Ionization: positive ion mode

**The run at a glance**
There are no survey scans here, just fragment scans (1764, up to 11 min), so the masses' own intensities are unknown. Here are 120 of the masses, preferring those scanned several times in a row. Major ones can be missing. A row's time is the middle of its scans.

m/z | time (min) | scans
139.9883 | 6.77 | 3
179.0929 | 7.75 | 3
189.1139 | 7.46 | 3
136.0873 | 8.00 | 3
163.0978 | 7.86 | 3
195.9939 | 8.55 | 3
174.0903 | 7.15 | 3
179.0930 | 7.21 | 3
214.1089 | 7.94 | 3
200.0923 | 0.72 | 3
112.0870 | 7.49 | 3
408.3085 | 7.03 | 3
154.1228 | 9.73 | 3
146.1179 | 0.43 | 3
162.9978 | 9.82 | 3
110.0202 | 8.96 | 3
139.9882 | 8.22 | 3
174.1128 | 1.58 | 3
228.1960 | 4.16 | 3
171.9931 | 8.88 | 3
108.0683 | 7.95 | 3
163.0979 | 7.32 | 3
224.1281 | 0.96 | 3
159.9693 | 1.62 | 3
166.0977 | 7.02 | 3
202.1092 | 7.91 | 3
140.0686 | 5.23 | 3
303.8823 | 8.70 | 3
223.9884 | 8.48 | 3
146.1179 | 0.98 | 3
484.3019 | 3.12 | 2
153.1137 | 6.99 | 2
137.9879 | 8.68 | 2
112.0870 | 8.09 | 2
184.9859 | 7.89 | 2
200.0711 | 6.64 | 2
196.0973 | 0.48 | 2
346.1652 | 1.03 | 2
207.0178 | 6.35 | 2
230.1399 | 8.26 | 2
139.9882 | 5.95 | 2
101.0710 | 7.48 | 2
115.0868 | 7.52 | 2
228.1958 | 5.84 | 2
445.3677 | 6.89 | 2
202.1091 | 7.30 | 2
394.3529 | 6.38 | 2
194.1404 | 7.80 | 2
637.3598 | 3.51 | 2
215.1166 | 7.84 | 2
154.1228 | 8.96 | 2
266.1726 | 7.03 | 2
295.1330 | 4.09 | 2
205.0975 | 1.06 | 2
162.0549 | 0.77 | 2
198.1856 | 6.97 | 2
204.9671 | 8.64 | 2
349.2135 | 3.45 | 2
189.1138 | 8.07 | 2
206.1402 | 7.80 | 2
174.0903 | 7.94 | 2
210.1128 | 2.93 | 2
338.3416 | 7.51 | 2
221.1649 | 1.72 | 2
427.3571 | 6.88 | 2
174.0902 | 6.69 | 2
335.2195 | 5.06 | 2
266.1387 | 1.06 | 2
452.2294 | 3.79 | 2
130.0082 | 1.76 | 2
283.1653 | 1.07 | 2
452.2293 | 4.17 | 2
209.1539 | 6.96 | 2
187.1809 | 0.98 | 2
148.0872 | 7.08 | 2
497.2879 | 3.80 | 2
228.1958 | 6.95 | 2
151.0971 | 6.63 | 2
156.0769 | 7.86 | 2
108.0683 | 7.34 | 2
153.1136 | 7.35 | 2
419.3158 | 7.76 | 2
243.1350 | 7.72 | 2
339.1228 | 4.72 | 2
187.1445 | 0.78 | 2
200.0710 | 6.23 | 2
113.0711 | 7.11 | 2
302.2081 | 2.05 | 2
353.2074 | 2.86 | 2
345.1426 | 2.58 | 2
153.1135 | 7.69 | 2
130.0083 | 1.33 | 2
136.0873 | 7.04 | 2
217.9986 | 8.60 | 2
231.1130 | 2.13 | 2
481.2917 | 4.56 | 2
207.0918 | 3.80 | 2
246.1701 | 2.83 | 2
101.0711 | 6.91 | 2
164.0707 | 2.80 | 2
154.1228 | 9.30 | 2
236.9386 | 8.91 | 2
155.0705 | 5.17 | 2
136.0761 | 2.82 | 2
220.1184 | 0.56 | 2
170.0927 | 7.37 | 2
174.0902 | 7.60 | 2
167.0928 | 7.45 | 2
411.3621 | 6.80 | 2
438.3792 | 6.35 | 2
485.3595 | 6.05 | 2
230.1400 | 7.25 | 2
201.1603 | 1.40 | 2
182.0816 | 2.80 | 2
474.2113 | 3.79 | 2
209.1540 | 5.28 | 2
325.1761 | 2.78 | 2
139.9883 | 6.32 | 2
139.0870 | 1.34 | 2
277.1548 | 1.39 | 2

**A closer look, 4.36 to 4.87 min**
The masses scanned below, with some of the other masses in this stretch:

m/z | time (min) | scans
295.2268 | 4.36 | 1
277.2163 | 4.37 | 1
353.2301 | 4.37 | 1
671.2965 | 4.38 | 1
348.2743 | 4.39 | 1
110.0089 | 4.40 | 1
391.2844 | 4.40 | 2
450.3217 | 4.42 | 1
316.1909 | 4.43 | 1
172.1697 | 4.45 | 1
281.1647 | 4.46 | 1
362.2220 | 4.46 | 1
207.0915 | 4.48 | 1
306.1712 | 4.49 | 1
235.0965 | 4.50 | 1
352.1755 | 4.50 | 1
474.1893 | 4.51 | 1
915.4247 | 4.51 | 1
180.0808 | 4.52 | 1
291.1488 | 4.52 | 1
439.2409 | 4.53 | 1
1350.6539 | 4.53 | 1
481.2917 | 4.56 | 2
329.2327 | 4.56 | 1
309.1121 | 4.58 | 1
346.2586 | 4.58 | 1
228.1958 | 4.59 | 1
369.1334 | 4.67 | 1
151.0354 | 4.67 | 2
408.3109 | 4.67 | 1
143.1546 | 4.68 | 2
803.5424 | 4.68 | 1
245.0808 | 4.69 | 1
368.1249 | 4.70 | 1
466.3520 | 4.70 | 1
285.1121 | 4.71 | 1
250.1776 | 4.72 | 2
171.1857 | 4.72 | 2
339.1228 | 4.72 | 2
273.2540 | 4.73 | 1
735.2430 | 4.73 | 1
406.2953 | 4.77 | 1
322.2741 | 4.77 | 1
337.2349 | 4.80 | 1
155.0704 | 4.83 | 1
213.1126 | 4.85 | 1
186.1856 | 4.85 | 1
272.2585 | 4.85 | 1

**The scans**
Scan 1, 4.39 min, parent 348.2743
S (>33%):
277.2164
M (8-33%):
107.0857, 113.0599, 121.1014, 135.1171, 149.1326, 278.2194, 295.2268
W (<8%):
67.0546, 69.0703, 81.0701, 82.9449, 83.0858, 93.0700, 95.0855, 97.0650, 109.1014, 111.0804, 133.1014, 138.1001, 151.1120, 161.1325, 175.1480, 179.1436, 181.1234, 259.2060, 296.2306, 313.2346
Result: C18H38NO5+; most likely C18H34O5 as [M+NH4]+. No structure assigned.
Peak assignments:
- m/z 67.0546 C5H7+
- m/z 69.0703 C5H9+
- m/z 81.0701 C6H9+
- m/z 93.0700 C7H9+
- m/z 95.0855 C7H11+
- m/z 107.0857 C8H11+
- m/z 109.1014 C8H13+
- m/z 113.0599 C6H9O2+
- m/z 121.1014 C9H13+
- m/z 133.1014 C10H13+
- m/z 135.1171 C10H15+
- m/z 149.1326 C11H17+
- m/z 151.1120 C10H15O+
- m/z 161.1325 C12H17+
- m/z 179.1436 C12H19O+
- m/z 181.1234 C11H17O2+
- m/z 259.2060 C18H27O+
- m/z 277.2164 C18H29O2+
- m/z 295.2268 C18H31O3+

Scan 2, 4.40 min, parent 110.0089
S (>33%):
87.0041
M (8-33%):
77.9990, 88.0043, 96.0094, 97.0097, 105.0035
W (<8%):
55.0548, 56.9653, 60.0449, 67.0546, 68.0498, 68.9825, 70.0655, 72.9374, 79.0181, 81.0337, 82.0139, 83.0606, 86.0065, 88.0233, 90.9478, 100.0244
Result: Likely magnesium adduct ion: MgC3H4NO2+.

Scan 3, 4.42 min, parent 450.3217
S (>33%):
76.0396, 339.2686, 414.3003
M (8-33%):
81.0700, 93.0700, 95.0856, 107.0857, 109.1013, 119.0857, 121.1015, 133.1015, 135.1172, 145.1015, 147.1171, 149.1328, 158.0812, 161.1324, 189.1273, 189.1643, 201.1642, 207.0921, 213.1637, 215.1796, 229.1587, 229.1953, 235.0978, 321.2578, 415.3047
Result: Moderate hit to Glycoursodeoxycholic acid, CC(CCC(=O)NCC(=O)O)C1CCC2C3C(O)CC4CC(O)CCC4(C)C3CCC12C; C26H43NO5 as [M+H]+. The formula is firmer than the structure. The isomer glycodeoxycholic acid (CC(CCC(=O)NCC(=O)O)C1CCC2C3CCC4CC(O)CCC4(C)C3CC(O)C12C) fits about as well.
Peak assignments:
- m/z 76.0396 C2H6NO2+
- m/z 81.0700 C6H9+
- m/z 93.0700 C7H9+
- m/z 95.0856 C7H11+
- m/z 107.0857 C8H11+
- m/z 109.1013 C8H13+
- m/z 119.0857 C9H11+
- m/z 121.1015 C9H13+
- m/z 133.1015 C10H13+
- m/z 135.1172 C10H15+
- m/z 145.1015 C11H13+
- m/z 147.1171 C11H15+
- m/z 149.1328 C11H17+
- m/z 158.0812 C7H12NO3+
- m/z 161.1324 C12H17+
- m/z 189.1643 C14H21+
- m/z 201.1642 C15H21+
- m/z 213.1637 C16H21+
- m/z 215.1796 C16H23+
- m/z 229.1587 C16H21O+
- m/z 321.2578 C24H33+
- m/z 339.2686 C24H35O+
- m/z 414.3003 C26H40NO3+

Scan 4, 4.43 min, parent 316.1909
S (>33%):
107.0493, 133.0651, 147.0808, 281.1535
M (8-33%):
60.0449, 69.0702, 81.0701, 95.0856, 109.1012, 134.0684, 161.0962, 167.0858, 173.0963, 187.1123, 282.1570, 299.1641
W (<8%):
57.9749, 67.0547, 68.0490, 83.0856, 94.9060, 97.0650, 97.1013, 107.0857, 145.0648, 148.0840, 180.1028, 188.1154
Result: C19H26NO3+; most likely C19H22O3 as [M+NH4]+. No structure assigned.
Peak assignments:
- m/z 67.0547 C5H7+
- m/z 69.0702 C5H9+
- m/z 81.0701 C6H9+
- m/z 83.0856 C6H11+
- m/z 95.0856 C7H11+
- m/z 97.0650 C6H9O+
- m/z 97.1013 C7H13+
- m/z 107.0493 C7H7O+
- m/z 107.0857 C8H11+
- m/z 109.1012 C8H13+
- m/z 133.0651 C9H9O+
- m/z 145.0648 C10H9O+
- m/z 147.0808 C10H11O+
- m/z 161.0962 C11H13O+
- m/z 167.0858 C13H11+
- m/z 173.0963 C12H13O+
- m/z 180.1028 C10H14NO2+
- m/z 187.1123 C13H15O+
- m/z 281.1535 C19H21O2+
- m/z 299.1641 C19H23O3+
Structure candidates for C19H22O3 [M+NH4]+, most likely first:
- 1,7-bis(3-hydroxyphenyl)heptan-3-one, O=C(CCCCc1cccc(O)c1)CCc1cccc(O)c1, p=0.26
- 1,7-bis(3-hydroxyphenyl)heptan-4-one, O=C(CCCc1cccc(O)c1)CCCc1cccc(O)c1, p=0.04
- none of these, p=0.70

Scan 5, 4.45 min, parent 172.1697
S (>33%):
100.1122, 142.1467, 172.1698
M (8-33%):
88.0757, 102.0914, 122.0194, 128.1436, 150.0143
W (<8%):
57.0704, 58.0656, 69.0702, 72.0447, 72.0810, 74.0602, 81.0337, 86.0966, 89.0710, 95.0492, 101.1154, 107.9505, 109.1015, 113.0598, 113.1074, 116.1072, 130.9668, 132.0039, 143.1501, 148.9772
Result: C10H22NO+; most likely C10H21NO as [M+H]+. No structure assigned.
Peak assignments:
- m/z 57.0704 C4H9+
- m/z 58.0656 C3H8N+
- m/z 69.0702 C5H9+
- m/z 72.0447 C3H6NO+
- m/z 72.0810 C4H10N+
- m/z 74.0602 C3H8NO+
- m/z 86.0966 C5H12N+
- m/z 88.0757 C4H10NO+
- m/z 100.1122 C6H14N+
- m/z 102.0914 C5H12NO+
- m/z 109.1015 C8H13+
- m/z 116.1072 C6H14NO+
- m/z 128.1436 C8H18N+
- m/z 172.1698 C10H22NO+ precursor
Structure candidates for C10H21NO [M+H]+, most likely first:
- N,N-Dimethyloctanamide, CCCCCCCC(=O)N(C)C, p=0.08
- N-pentylpentanamide, CCCCCNC(=O)CCCC, p=0.05
- Decanamide, CCCCCCCCCC(N)=O, p=0.05
- none of these, p=0.82

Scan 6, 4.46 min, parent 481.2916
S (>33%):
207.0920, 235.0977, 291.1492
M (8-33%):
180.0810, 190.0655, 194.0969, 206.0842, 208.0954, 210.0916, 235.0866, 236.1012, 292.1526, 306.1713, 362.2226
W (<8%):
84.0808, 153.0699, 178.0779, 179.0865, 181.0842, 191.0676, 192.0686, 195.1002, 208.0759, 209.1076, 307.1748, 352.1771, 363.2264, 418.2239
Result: C26H37N6O3+; most likely C26H33N5O3 as [M+NH4]+. No structure assigned.
Peak assignments:
- m/z 180.0810 C13H10N+
- m/z 190.0655 C14H8N+
- m/z 194.0969 C14H12N+
- m/z 207.0920 C14H11N2+
- m/z 208.0759 C14H10NO+
- m/z 209.1076 C14H13N2+
- m/z 210.0916 C14H12NO+
- m/z 235.0866 C15H11N2O+
- m/z 235.0977 C14H11N4+
- m/z 291.1492 C19H19N2O+
- m/z 306.1713 C18H20N5+
- m/z 352.1771 C19H22N5O2+
- m/z 362.2226 C23H28N3O+
Structure candidates for C26H33N5O3 [M+NH4]+, most likely first:
- CCCCC(=O)N(Cc1ccc(-c2ccccc2-c2nn[nH]n2)cc1)C(C(=O)OCC)C(C)C, p=0.48
- CCCCC(=O)N(Cc1ccc(-c2ccccc2-c2nn[nH]n2)cc1)C(CCC)C(=O)OCC, p=0.03
- none of these, p=0.49

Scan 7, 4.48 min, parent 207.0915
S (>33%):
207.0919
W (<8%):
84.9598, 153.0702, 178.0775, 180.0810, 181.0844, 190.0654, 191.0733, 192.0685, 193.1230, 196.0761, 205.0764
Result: Ion formula C14H11N2+; adduct and structure open.
Peak assignments:
- m/z 153.0702 C12H9+
- m/z 180.0810 C13H10N+
- m/z 190.0654 C14H8N+
- m/z 207.0919 C14H11N2+ precursor

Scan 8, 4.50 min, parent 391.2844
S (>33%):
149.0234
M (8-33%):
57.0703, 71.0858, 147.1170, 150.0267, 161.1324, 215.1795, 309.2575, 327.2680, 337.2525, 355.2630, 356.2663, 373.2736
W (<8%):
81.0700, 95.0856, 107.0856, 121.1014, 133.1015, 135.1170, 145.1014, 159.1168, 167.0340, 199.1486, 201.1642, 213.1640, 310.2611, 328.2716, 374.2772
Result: Ion formula C24H39O4+; adduct and structure open. Likely class: Steroids and steroid derivatives.
Peak assignments:
- m/z 57.0703 C4H9+
- m/z 71.0858 C5H11+
- m/z 81.0700 C6H9+
- m/z 95.0856 C7H11+
- m/z 107.0856 C8H11+
- m/z 121.1014 C9H13+
- m/z 133.1015 C10H13+
- m/z 135.1170 C10H15+
- m/z 145.1014 C11H13+
- m/z 147.1170 C11H15+
- m/z 149.0234 C8H5O3+
- m/z 159.1168 C12H15+
- m/z 161.1324 C12H17+
- m/z 167.0340 C8H7O4+
- m/z 199.1486 C15H19+
- m/z 201.1642 C15H21+
- m/z 213.1640 C16H21+
- m/z 215.1795 C16H23+
- m/z 309.2575 C23H33+
- m/z 327.2680 C23H35O+
- m/z 337.2525 C24H33O+
- m/z 355.2630 C24H35O2+
- m/z 373.2736 C24H37O3+

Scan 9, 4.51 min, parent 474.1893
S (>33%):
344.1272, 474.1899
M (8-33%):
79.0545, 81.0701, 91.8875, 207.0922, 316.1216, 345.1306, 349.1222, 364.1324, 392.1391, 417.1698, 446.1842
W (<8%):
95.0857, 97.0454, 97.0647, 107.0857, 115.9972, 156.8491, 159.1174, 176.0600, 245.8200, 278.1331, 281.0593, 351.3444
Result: Low-mass fragments fit 159.1174 C12H15+, 107.0857 C8H11+, 97.0647 C6H9O+, 95.0857 C7H11+, 81.0701 C6H9+, 79.0545 C6H7+.

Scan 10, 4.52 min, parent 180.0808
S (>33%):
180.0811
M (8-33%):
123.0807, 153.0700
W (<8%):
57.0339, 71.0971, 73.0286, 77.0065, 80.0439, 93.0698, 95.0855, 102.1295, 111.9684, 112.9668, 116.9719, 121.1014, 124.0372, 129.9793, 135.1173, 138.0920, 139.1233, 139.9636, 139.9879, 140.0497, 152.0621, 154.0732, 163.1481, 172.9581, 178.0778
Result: Ion formula C13H10N+; adduct and structure open. Possibly formed in the source.

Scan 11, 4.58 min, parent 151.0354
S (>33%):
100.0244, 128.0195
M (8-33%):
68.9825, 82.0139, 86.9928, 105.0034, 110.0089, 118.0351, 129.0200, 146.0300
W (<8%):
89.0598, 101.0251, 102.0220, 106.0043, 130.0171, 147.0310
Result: Likely magnesium adduct ion: MgC5H7N2O2+.

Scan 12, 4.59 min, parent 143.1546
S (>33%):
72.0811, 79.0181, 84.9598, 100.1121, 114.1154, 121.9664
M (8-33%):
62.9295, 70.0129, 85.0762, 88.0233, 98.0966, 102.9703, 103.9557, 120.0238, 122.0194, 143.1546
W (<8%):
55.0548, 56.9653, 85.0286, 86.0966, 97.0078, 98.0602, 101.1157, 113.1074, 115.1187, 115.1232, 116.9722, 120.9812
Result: C8H19N2+; most likely C8H18N2 as [M+H]+. No structure assigned. Much of the strong signal is not assigned to this ion.

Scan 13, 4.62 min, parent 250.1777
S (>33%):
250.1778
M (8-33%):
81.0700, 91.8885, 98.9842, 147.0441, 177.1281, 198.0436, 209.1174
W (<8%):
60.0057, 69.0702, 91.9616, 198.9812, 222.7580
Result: Ion formula C13H25NNaO2+; adduct and structure open. This ion alone may not settle the call.

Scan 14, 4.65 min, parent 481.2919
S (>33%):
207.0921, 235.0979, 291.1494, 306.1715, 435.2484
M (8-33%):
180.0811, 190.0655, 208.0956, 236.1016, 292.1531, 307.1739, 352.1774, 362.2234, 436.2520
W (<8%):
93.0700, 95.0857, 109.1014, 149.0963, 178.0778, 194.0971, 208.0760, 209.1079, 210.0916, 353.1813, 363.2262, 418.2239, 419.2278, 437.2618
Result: C26H37N6O3+; most likely C26H33N5O3 as [M+NH4]+. No structure assigned.
Peak assignments:
- m/z 109.1014 C8H13+
- m/z 149.0963 C10H13O+
- m/z 180.0811 C13H10N+
- m/z 190.0655 C14H8N+
- m/z 194.0971 C14H12N+
- m/z 207.0921 C14H11N2+
- m/z 210.0916 C14H12NO+
- m/z 235.0979 C14H11N4+
- m/z 291.1494 C19H19N2O+
- m/z 306.1715 C18H20N5+
- m/z 352.1774 C19H22N5O2+
- m/z 362.2234 C23H28N3O+
- m/z 418.2239 C24H28N5O2+
Structure candidates for C26H33N5O3 [M+NH4]+, most likely first:
- CCCCC(=O)N(Cc1ccc(-c2ccccc2-c2nn[nH]n2)cc1)C(C(=O)OCC)C(C)C, p=0.48
- CCCCC(=O)N(Cc1ccc(-c2ccccc2-c2nn[nH]n2)cc1)C(CCC)C(=O)OCC, p=0.03
- none of these, p=0.49

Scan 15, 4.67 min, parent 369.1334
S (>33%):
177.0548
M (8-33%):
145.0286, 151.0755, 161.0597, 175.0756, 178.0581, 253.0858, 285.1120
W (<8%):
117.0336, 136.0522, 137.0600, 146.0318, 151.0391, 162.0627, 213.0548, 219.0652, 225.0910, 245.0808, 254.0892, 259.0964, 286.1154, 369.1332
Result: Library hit: curcumin; C21H20O6; [M+H]+; COc1cc(C=CC(=O)CC(=O)C=Cc2ccc(O)c(OC)c2)ccc1O. Alternative with the same formula: COc1cc(C=CC(=O)C=C(O)C=Cc2ccc(O)c(OC)c2)ccc1O.
Peak assignments:
- m/z 137.0600 C8H9O2+
- m/z 145.0286 C9H5O2+
- m/z 151.0391 C8H7O3+
- m/z 151.0755 C9H11O2+
- m/z 161.0597 C10H9O2+
- m/z 175.0756 C11H11O2+
- m/z 177.0548 C10H9O3+
- m/z 213.0548 C13H9O3+
- m/z 219.0652 C12H11O4+
- m/z 245.0808 C14H13O4+
- m/z 253.0858 C16H13O3+
- m/z 259.0964 C15H15O4+
- m/z 285.1120 C17H17O4+
- m/z 369.1332 C21H21O6+ precursor

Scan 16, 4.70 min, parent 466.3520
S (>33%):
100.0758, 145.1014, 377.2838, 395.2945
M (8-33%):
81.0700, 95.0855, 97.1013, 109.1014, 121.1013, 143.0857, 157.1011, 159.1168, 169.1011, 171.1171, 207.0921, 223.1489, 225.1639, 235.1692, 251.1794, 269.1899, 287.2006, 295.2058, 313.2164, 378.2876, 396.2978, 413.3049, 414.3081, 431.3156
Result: Ion formula C27H48NO5+; adduct and structure open.
Peak assignments:
- m/z 81.0700 C6H9+
- m/z 95.0855 C7H11+
- m/z 97.1013 C7H13+
- m/z 109.1014 C8H13+
- m/z 121.1013 C9H13+
- m/z 143.0857 C11H11+
- m/z 145.1014 C11H13+
- m/z 157.1011 C12H13+
- m/z 159.1168 C12H15+
- m/z 169.1011 C13H13+
- m/z 171.1171 C13H15+
- m/z 223.1489 C17H19+
- m/z 225.1639 C17H21+
- m/z 235.1692 C15H23O2+
- m/z 251.1794 C19H23+
- m/z 377.2838 C27H37O+
- m/z 395.2945 C27H39O2+
- m/z 413.3049 C27H41O3+
- m/z 431.3156 C27H43O4+

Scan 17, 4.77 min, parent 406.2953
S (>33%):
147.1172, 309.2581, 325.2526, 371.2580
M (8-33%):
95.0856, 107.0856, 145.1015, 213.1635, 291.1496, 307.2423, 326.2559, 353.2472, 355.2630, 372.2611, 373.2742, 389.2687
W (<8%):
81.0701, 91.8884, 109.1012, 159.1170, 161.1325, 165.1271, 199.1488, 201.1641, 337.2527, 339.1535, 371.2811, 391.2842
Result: Ion formula C24H40NO4+; adduct and structure open. Likely class: Steroids and steroid derivatives.
Peak assignments:
- m/z 81.0701 C6H9+
- m/z 95.0856 C7H11+
- m/z 107.0856 C8H11+
- m/z 109.1012 C8H13+
- m/z 145.1015 C11H13+
- m/z 147.1172 C11H15+
- m/z 159.1170 C12H15+
- m/z 161.1325 C12H17+
- m/z 165.1271 C11H17O+
- m/z 199.1488 C15H19+
- m/z 201.1641 C15H21+
- m/z 213.1635 C16H21+
- m/z 307.2423 C23H31+
- m/z 309.2581 C23H33+
- m/z 325.2526 C23H33O+
- m/z 353.2472 C24H33O2+
- m/z 371.2580 C24H35O3+
- m/z 389.2687 C24H37O4+

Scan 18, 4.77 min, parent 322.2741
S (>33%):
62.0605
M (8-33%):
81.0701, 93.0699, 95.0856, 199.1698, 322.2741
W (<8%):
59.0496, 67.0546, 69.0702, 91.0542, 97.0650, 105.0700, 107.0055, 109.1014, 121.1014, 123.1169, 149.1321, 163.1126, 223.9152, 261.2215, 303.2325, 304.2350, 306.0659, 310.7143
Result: Lipid: NAE 18:3 (C20H35NO2, [M+H]+).
Peak assignments:
- m/z 59.0496 C3H7O+
- m/z 62.0605 C2H8NO+
- m/z 67.0546 C5H7+
- m/z 81.0701 C6H9+
- m/z 93.0699 C7H9+
- m/z 95.0856 C7H11+
- m/z 97.0650 C6H9O+
- m/z 109.1014 C8H13+
- m/z 121.1014 C9H13+
- m/z 149.1321 C11H17+
- m/z 199.1698 C12H23O2+
- m/z 261.2215 C18H29O+
- m/z 322.2741 C20H36NO2+ precursor

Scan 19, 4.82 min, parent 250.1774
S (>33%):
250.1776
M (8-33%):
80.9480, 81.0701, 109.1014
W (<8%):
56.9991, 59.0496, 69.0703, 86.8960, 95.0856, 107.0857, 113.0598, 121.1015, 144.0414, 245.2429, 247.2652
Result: Ion formula C13H25NNaO2+; adduct and structure open. This ion alone may not settle the call.
Peak assignments:
- m/z 59.0496 C3H7O+
- m/z 69.0703 C5H9+
- m/z 81.0701 C6H9+
- m/z 95.0856 C7H11+
- m/z 107.0857 C8H11+
- m/z 109.1014 C8H13+
- m/z 113.0598 C6H9O2+
- m/z 121.1015 C9H13+
- m/z 250.1776 C13H25NNaO2+ precursor

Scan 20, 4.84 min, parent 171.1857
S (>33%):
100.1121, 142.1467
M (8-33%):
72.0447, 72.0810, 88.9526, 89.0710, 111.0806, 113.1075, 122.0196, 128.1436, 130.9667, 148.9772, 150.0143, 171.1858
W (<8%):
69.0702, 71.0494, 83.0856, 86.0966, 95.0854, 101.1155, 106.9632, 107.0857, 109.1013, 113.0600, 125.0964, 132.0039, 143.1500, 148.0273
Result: C10H23N2+; most likely C10H22N2 as [M+H]+. No structure assigned.
Peak assignments:
- m/z 72.0810 C4H10N+
- m/z 83.0856 C6H11+
- m/z 86.0966 C5H12N+
- m/z 100.1121 C6H14N+
- m/z 113.1075 C6H13N2+
- m/z 128.1436 C8H18N+
- m/z 171.1858 C10H23N2+ precursor

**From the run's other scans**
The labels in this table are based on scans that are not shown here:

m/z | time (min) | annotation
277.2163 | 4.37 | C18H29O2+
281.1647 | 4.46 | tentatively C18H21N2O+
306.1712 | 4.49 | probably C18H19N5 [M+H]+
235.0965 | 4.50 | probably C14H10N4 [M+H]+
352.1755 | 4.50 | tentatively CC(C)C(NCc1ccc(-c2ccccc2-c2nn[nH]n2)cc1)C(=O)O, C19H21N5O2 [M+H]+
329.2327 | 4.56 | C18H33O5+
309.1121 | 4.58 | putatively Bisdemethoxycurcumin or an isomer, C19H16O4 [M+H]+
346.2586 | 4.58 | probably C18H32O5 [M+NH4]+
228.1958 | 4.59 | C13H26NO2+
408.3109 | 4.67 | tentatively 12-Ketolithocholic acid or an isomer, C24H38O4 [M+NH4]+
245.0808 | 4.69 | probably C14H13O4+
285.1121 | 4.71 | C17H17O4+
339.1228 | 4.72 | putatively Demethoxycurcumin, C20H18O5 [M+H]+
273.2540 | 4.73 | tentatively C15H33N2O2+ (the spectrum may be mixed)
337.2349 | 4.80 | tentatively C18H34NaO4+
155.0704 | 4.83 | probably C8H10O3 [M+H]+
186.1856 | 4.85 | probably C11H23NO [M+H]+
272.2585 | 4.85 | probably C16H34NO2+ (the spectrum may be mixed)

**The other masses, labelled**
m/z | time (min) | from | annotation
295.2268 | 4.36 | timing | probably [M+H-2H2O]+ of the molecule that gives 348.2743 (C18H34O5)
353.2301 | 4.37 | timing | probably [M+Na]+ of the molecule that gives 348.2743 (C18H34O5)
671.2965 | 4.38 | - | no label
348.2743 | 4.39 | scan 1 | probably C18H34O5 [M+NH4]+
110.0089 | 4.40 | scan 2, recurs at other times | probably a magnesium adduct ion (perhaps background, or a peak's tail)
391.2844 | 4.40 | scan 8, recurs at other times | C24H39O4+ (perhaps background, or a peak's tail)
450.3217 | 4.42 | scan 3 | tentatively Glycoursodeoxycholic acid or an isomer, C26H43NO5 [M+H]+
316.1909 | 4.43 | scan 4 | probably C19H22O3 [M+NH4]+
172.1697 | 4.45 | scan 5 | probably C10H21NO [M+H]+
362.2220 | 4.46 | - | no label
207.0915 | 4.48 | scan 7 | C14H11N2+
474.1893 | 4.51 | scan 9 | no label
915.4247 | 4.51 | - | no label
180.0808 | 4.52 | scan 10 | probably C13H10N+
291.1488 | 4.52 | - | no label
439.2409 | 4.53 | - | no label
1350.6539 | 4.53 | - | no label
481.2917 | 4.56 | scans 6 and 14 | probably C26H33N5O3 [M+NH4]+
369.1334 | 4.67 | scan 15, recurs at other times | putatively curcumin or an isomer, C21H20O6 [M+H]+ (perhaps background, or a peak's tail)
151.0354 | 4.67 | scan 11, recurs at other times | probably a magnesium adduct ion (perhaps background, or a peak's tail)
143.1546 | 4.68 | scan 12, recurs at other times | probably C8H18N2 [M+H]+ (the spectrum may be mixed) (perhaps background, or a peak's tail)
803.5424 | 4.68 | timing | probably [2M+Na]+ of the molecule that gives 408.3109 (tentatively 12-Ketolithocholic acid or an isomer)
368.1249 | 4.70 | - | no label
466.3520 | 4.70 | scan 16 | C27H48NO5+
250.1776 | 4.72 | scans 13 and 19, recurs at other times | probably C13H25NNaO2+ (perhaps background, or a peak's tail)
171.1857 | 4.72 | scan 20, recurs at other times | probably C10H22N2 [M+H]+ (perhaps background, or a peak's tail)
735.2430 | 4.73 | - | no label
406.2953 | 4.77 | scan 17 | C24H40NO4+
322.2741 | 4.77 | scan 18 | NAE 18:3, C20H35NO2 [M+H]+
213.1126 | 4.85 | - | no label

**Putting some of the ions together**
- At 4.39 min, 3 masses probably come from one molecule, C18H34O5: 348.2743 [M+NH4]+, 353.2301 [M+Na]+ and 295.2268 [M+H-2H2O]+.
- At 4.67 min, 2 masses probably come from one molecule, tentatively 12-Ketolithocholic acid or an isomer (C24H38O4): 408.3109 [M+NH4]+ and 803.5424 [2M+Na]+.